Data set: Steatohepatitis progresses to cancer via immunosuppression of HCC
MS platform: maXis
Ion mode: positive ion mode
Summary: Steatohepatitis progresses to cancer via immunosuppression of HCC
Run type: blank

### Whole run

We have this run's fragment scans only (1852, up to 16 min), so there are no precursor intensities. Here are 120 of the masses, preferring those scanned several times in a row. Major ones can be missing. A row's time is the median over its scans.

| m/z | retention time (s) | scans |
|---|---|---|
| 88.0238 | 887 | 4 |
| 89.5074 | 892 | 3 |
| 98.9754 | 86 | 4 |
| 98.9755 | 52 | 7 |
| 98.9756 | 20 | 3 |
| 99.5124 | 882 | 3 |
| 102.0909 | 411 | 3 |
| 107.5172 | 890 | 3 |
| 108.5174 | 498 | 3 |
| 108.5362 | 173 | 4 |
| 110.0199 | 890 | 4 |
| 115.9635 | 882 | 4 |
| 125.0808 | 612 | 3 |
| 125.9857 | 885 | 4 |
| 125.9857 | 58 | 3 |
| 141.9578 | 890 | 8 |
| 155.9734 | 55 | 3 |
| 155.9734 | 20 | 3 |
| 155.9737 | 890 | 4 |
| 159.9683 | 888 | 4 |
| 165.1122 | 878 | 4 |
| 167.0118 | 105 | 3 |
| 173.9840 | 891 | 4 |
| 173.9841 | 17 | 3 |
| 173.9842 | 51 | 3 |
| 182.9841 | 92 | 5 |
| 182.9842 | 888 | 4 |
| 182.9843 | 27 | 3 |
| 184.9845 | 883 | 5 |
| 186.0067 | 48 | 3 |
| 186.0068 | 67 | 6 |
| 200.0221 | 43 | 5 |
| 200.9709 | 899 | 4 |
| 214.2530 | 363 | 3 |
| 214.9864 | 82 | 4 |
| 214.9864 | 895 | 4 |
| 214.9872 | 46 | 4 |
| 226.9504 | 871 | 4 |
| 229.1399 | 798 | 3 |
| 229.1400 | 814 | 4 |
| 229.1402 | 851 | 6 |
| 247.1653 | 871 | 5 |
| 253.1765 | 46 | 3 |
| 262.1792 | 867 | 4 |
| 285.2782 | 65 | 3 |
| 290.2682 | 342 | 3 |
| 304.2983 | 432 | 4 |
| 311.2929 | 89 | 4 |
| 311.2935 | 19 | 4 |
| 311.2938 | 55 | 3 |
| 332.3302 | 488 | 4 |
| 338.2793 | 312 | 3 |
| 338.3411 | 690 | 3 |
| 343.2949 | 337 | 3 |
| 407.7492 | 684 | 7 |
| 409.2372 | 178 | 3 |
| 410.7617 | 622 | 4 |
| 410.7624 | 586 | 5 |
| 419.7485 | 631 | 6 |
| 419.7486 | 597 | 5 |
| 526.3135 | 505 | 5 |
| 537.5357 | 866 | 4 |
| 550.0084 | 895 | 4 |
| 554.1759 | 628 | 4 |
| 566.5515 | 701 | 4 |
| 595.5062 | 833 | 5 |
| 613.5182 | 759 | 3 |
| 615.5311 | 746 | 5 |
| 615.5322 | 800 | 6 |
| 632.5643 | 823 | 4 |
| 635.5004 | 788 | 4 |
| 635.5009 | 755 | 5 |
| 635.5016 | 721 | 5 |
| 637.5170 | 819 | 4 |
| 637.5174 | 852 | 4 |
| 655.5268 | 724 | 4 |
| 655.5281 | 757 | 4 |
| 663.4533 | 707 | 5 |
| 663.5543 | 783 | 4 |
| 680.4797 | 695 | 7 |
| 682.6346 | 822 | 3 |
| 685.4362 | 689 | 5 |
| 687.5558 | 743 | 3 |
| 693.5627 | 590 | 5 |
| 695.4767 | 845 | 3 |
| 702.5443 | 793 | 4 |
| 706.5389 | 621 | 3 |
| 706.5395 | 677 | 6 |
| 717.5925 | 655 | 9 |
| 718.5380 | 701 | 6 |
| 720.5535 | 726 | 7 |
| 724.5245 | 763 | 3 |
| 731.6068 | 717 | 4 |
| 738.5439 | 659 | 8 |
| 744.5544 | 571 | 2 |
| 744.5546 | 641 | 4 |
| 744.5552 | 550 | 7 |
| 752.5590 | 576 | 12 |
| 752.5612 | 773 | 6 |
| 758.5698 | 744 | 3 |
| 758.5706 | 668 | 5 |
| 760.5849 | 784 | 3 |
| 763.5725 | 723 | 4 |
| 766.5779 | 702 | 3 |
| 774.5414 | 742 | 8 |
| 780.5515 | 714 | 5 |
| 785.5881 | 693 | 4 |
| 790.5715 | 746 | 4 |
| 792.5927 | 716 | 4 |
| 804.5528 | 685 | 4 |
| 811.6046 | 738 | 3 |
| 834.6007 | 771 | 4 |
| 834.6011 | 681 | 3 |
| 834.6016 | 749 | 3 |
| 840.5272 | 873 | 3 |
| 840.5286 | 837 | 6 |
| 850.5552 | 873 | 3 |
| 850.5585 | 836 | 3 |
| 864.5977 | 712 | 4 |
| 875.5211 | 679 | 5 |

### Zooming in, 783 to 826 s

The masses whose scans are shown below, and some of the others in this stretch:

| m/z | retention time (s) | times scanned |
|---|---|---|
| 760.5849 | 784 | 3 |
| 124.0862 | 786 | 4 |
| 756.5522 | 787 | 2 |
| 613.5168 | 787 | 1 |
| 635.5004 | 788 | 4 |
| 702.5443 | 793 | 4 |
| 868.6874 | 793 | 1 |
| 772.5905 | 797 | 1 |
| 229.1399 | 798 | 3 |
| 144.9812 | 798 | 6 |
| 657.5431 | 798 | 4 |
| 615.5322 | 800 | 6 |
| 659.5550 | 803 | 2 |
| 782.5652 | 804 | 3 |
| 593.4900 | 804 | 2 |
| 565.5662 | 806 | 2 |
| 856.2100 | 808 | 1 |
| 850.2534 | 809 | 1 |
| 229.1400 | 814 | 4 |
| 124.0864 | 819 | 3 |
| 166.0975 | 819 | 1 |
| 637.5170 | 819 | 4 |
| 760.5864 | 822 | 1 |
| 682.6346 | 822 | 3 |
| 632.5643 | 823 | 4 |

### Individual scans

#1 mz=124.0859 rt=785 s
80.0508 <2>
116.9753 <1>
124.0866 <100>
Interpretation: Likely formula C6H9N3 ([M+H]+, ion C6H10N3+). A better scan would help confirm this. (p = 0.83).
Candidates for C6H9N3 [M+H]+, with the chance of each: 2,5-dimethylpyrimidin-4-amine, Cc1ncc(C)c(N)n1: 0.17; benzene-1,3,5-triamine, Nc1cc(N)cc(N)c1: 0.06; 2-amino-4,6-dimethylpyrimidine, Cc1cc(C)nc(N)n1: 0.04; none of these: 0.73
Annotated peaks: m/z 80.0508 C5H6N+ (CH4N2 lost); m/z 124.0866 C6H10N3+ (precursor)

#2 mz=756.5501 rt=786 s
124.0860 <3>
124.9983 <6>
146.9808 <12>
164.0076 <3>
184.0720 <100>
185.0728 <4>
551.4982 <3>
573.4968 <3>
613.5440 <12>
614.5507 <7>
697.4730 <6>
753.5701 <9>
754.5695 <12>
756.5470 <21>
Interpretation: Likely the lipid PC 34:3 (C42H78NO8P, [M+H]+). (p = 0.74).
Annotated peaks: m/z 124.9983 C2H6O4P+; m/z 184.0720 C5H15NO4P+; m/z 614.5507 C40H72NO3+; m/z 697.4730 C39H70O8P+ (C3H9N lost); m/z 756.5470 C42H79NO8P+ (precursor)

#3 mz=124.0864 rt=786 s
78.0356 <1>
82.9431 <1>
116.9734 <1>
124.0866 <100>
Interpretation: Composition C6H10N3+; not identified further. A better scan would help confirm this.

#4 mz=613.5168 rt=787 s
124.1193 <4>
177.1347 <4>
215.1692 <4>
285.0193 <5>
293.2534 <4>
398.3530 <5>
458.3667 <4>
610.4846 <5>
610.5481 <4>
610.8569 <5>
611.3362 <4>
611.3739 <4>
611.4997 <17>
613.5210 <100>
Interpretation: Tentative composition C38H70NaO4+. Another ion of the same compound would help confirm this.

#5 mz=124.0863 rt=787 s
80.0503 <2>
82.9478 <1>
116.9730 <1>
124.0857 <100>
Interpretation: Composition C6H10N3+; not identified further. A better scan would help confirm this.

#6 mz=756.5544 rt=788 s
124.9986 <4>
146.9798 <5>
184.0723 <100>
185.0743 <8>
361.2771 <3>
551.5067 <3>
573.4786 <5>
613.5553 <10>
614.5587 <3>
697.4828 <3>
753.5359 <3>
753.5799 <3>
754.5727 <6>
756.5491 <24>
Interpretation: Likely formula C42H78NO8P ([M+H]+, ion C42H79NO8P+). (p = 0.93). Likely class: Glycerophospholipids.
Annotated peaks: m/z 124.9986 C2H6O4P+; m/z 184.0723 C5H15NO4P+; m/z 613.5553 C41H73O3+; m/z 756.5491 C42H79NO8P+ (precursor)

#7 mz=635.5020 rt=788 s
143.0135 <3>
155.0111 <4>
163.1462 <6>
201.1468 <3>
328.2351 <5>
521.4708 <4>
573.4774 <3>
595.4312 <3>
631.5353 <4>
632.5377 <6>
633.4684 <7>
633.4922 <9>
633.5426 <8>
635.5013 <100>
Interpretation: Tentative composition C40H68NaO4+. Another ion of the same compound would help confirm this.

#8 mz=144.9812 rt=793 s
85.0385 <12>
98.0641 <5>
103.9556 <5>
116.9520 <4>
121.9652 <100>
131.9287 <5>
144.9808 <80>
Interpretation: Likely inorganic or metal-containing ion. A better scan would help confirm this. (p = 0.77)

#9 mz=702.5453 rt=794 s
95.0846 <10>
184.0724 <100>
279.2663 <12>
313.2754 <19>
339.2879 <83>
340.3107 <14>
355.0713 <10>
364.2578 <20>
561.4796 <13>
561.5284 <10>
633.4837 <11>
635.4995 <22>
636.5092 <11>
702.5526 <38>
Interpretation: Tentative composition C39H77NO7P+. (p = 0.57). Likely class: Glycerophospholipids.
Annotated peaks: m/z 95.0846 C7H11+; m/z 184.0724 C5H15NO4P+; m/z 279.2663 C19H35O+; m/z 313.2754 C19H37O3+; m/z 339.2879 C21H39O3+; m/z 364.2578 C18H39NO4P+; m/z 561.5284 C37H69O3+; m/z 633.4837 C35H70O7P+ (C4H7N lost); m/z 635.4995 C35H72O7P+ (C4H5N lost); m/z 636.5092 C38H71NO4P+

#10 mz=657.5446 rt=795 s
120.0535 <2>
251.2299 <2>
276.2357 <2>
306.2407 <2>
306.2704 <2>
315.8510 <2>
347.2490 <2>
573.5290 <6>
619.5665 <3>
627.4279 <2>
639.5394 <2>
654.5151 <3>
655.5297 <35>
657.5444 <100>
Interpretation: Tentative composition C40H74NaO5+. A better scan would help confirm this.

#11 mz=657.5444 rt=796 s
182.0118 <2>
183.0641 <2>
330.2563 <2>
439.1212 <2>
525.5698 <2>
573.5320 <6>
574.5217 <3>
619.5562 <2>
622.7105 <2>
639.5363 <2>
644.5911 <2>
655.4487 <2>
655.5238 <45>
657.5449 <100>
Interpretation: Tentative composition C40H74NaO5+. A better scan would help confirm this.

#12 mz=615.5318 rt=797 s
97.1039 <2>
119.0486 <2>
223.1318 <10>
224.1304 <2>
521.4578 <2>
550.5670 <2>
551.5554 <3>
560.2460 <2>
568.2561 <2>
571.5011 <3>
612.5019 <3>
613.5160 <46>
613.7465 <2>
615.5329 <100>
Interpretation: Tentative composition C40H71O4+. A better scan would help confirm this.

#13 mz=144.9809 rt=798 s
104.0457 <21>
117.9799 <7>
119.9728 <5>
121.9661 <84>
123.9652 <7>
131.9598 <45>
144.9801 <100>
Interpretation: Tentative composition C2H7ClO3P+. A better scan would help confirm this. Some main peaks are unassigned, so the spectrum may be mixed.

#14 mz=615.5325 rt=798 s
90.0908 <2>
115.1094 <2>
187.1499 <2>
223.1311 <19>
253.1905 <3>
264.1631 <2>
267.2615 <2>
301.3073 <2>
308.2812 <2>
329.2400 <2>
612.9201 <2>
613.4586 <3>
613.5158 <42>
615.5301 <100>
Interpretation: Tentative composition C40H71O4+. A better scan would help confirm this.

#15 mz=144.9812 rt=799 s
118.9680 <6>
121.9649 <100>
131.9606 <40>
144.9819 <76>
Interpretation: Likely inorganic or metal-containing ion. A better scan would help confirm this. (p = 0.78)

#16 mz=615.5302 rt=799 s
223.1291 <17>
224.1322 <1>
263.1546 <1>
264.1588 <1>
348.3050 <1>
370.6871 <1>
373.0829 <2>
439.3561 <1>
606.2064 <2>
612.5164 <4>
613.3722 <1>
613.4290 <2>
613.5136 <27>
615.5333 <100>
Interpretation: Tentative composition C40H71O4+. A better scan would help confirm this.

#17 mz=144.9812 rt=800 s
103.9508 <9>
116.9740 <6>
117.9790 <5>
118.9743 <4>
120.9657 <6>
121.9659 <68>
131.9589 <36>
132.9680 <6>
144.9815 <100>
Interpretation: Likely inorganic or metal-containing ion. (p = 0.80)

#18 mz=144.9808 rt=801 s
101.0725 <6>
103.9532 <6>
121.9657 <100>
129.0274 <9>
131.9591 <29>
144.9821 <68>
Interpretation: Likely inorganic or metal-containing ion. (p = 0.80)

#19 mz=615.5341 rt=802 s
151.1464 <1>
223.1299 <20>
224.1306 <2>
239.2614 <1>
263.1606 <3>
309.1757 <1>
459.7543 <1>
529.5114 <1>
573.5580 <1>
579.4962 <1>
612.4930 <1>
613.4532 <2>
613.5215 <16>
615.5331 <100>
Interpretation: Tentative composition C40H71O4+. A better scan would help confirm this.

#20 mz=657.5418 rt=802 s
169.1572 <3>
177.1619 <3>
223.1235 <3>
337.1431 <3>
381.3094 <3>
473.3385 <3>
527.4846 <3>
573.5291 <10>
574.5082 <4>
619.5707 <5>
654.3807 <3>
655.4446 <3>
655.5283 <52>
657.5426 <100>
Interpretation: Tentative composition C40H74NaO5+. A better scan would help confirm this.

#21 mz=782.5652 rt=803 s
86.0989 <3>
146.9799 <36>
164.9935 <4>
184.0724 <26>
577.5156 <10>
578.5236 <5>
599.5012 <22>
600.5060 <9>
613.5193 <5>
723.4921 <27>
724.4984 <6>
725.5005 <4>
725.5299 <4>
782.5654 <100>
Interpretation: Composition C42H82NNaO8P+; not identified further. (p = 1.00). Likely class: Glycerophospholipids.
Annotated peaks: m/z 723.4921 C39H73NaO8P+ (C3H9N lost); m/z 782.5654 C42H82NNaO8P+ (precursor)

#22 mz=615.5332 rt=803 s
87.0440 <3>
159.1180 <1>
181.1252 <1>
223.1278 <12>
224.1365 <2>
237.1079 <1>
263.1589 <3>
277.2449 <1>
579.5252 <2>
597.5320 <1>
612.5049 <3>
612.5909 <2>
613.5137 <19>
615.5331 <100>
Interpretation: Tentative composition C40H71O4+. A better scan would help confirm this.

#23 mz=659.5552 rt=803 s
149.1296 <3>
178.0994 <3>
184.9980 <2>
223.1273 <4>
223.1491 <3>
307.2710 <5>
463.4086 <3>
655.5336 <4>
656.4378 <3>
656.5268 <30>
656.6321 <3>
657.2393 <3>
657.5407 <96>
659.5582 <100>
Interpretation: Tentative composition C42H75O5+. A better scan would help confirm this.

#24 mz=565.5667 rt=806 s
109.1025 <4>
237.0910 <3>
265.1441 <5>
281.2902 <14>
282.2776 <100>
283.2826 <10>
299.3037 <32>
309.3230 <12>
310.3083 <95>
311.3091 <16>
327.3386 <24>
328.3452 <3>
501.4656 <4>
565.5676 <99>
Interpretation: Tentatively N-[2-(hexadecanoylamino)ethyl]octadecanamide, CCCCCCCCCCCCCCCCCC(=O)NCCNC(=O)CCCCCCCCCCCCCCC or a related isomer (C36H72N2O2, [M+H]+). (p = 0.60).
Annotated peaks: m/z 109.1025 C8H13+; m/z 282.2776 C18H36NO+; m/z 299.3037 C18H39N2O+; m/z 309.3230 C20H41N2+; m/z 310.3083 C20H40NO+; m/z 327.3386 C20H43N2O+; m/z 565.5676 C36H73N2O2+ (precursor)

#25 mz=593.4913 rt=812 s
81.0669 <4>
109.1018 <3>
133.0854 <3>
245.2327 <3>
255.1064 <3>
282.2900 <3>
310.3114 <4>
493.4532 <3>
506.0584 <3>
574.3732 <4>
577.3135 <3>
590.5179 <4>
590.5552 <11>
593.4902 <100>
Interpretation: Tentative composition C38H66NaO3+. Another ion of the same compound would help confirm this.

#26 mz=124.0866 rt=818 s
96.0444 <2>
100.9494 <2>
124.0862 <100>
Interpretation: Composition C6H10N3+; not identified further. A better scan would help confirm this.

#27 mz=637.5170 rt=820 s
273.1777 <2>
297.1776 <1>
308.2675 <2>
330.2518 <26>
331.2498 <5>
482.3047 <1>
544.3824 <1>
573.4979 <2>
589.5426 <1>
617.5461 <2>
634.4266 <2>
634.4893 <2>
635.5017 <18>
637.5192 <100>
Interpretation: Tentative composition C40H70NaO4+. Another ion of the same compound would help confirm this. (p = 0.73).
Annotated peaks: m/z 573.4979 C39H66NaO+ (CH2O2 + H2O lost); m/z 637.5192 C40H70NaO4+ (precursor)

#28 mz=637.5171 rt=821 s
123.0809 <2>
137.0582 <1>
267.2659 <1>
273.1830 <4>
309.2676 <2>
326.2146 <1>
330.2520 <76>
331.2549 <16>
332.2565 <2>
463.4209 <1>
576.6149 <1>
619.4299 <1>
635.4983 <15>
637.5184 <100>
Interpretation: Tentative composition C40H70NaO4+. Another ion of the same compound would help confirm this. (p = 0.74)

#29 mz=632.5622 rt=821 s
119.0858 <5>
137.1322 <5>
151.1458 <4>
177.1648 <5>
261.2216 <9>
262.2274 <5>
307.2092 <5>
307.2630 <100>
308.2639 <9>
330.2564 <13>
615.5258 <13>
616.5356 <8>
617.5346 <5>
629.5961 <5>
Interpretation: Likely formula C40H70O4 ([M+NH4]+, ion C40H74NO4+). (p = 0.70).
Annotated peaks: m/z 119.0858 C9H11+; m/z 137.1322 C10H17+; m/z 177.1648 C13H21+; m/z 261.2216 C18H29O+; m/z 307.2630 C20H35O2+; m/z 616.5356 C39H70NO4+ (CH4 lost)

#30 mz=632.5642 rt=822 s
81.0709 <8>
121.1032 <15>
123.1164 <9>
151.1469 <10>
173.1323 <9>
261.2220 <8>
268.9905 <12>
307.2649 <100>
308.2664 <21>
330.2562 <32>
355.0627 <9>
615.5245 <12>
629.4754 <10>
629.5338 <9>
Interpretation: Tentative composition C40H74NO4+. A better scan would help confirm this. (p = 0.74).
Annotated peaks: m/z 81.0709 C6H9+; m/z 123.1164 C9H15+; m/z 151.1469 C11H19+; m/z 173.1323 C13H17+; m/z 261.2220 C18H29O+; m/z 307.2649 C20H35O2+

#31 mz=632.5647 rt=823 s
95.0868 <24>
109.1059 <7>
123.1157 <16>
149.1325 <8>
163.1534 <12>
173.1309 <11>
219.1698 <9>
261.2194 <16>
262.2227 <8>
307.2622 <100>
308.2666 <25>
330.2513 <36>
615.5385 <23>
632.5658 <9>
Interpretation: Tentative composition C40H74NO4+. A better scan would help confirm this. (p = 0.74).
Annotated peaks: m/z 95.0868 C7H11+; m/z 123.1157 C9H15+; m/z 149.1325 C11H17+; m/z 173.1309 C13H17+; m/z 261.2194 C18H29O+; m/z 307.2622 C20H35O2+; m/z 615.5385 C40H71O4+ (NH3 lost); m/z 632.5658 C40H74NO4+ (precursor)

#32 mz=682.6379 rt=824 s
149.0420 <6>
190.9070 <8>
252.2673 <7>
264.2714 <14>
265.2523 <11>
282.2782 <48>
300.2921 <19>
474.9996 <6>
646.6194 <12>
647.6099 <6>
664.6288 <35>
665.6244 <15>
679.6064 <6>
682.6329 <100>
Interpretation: Likely formula C42H83NO5 ([M+H]+, ion C42H84NO5+). (p = 0.79). Likely class: Sphingolipids.
Annotated peaks: m/z 252.2673 C17H34N+; m/z 265.2523 C18H33O+; m/z 282.2782 C18H36NO+; m/z 300.2921 C18H38NO2+; m/z 646.6194 C42H80NO3+ (2 H2O lost); m/z 664.6288 C42H82NO4+ (H2O lost); m/z 682.6329 C42H84NO5+ (precursor)

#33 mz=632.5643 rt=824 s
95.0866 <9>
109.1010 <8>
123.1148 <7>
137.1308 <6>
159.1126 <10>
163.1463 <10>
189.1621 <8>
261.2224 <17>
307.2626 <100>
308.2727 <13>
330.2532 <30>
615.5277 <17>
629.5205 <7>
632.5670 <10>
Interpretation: Tentative composition C40H74NO4+. A better scan would help confirm this. (p = 0.74).
Annotated peaks: m/z 95.0866 C7H11+; m/z 109.1010 C8H13+; m/z 137.1308 C10H17+; m/z 163.1463 C12H19+; m/z 189.1621 C14H21+; m/z 261.2224 C18H29O+; m/z 307.2626 C20H35O2+; m/z 615.5277 C40H71O4+ (NH3 lost); m/z 632.5670 C40H74NO4+ (precursor)

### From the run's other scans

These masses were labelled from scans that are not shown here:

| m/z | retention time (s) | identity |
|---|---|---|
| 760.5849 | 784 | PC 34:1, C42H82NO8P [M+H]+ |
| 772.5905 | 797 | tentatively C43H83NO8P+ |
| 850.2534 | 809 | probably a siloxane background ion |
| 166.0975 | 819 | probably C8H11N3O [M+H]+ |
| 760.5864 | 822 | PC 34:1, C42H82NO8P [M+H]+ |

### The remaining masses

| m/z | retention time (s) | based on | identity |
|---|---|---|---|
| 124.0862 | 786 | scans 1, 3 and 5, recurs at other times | probably C6H9N3 [M+H]+ (perhaps background, or a peak's tail) |
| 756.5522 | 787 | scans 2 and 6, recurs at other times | likely PC 34:3, C42H78NO8P [M+H]+ (perhaps background, or a peak's tail) |
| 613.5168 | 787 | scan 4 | tentatively C38H70NaO4+ |
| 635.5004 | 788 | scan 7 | tentatively C40H68NaO4+ |
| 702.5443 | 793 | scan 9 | tentatively C39H77NO7P+ |
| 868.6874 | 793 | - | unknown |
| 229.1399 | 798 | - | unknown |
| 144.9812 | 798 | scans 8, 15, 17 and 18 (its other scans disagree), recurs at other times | probably an inorganic or metal-containing ion (perhaps background, or a peak's tail) |
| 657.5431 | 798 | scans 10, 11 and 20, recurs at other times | tentatively C40H74NaO5+ (perhaps background, or a peak's tail) |
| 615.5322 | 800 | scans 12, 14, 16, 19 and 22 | tentatively C40H71O4+ |
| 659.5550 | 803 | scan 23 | tentatively C42H75O5+ |
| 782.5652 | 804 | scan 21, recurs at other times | C42H82NNaO8P+ (perhaps background, or a peak's tail) |
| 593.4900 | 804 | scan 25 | tentatively C38H66NaO3+ |
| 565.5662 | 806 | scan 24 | tentatively N-[2-(hexadecanoylamino)ethyl]octadecanamide or an isomer, C36H72N2O2 [M+H]+, usually a lab contaminant |
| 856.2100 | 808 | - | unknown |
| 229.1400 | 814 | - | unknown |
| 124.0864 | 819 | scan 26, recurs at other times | probably C6H10N3+ (perhaps background, or a peak's tail) |
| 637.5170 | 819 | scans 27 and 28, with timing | probably [M+Na]+ of the molecule that gives 632.5643 (C40H70O4) |
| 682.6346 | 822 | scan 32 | probably C42H83NO5 [M+H]+ |
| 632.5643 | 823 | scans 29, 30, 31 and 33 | probably C40H70O4 [M+NH4]+ |

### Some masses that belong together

- At 823 s, 2 masses probably come from one molecule, C40H70O4: 632.5643 [M+NH4]+ and 637.5170 [M+Na]+.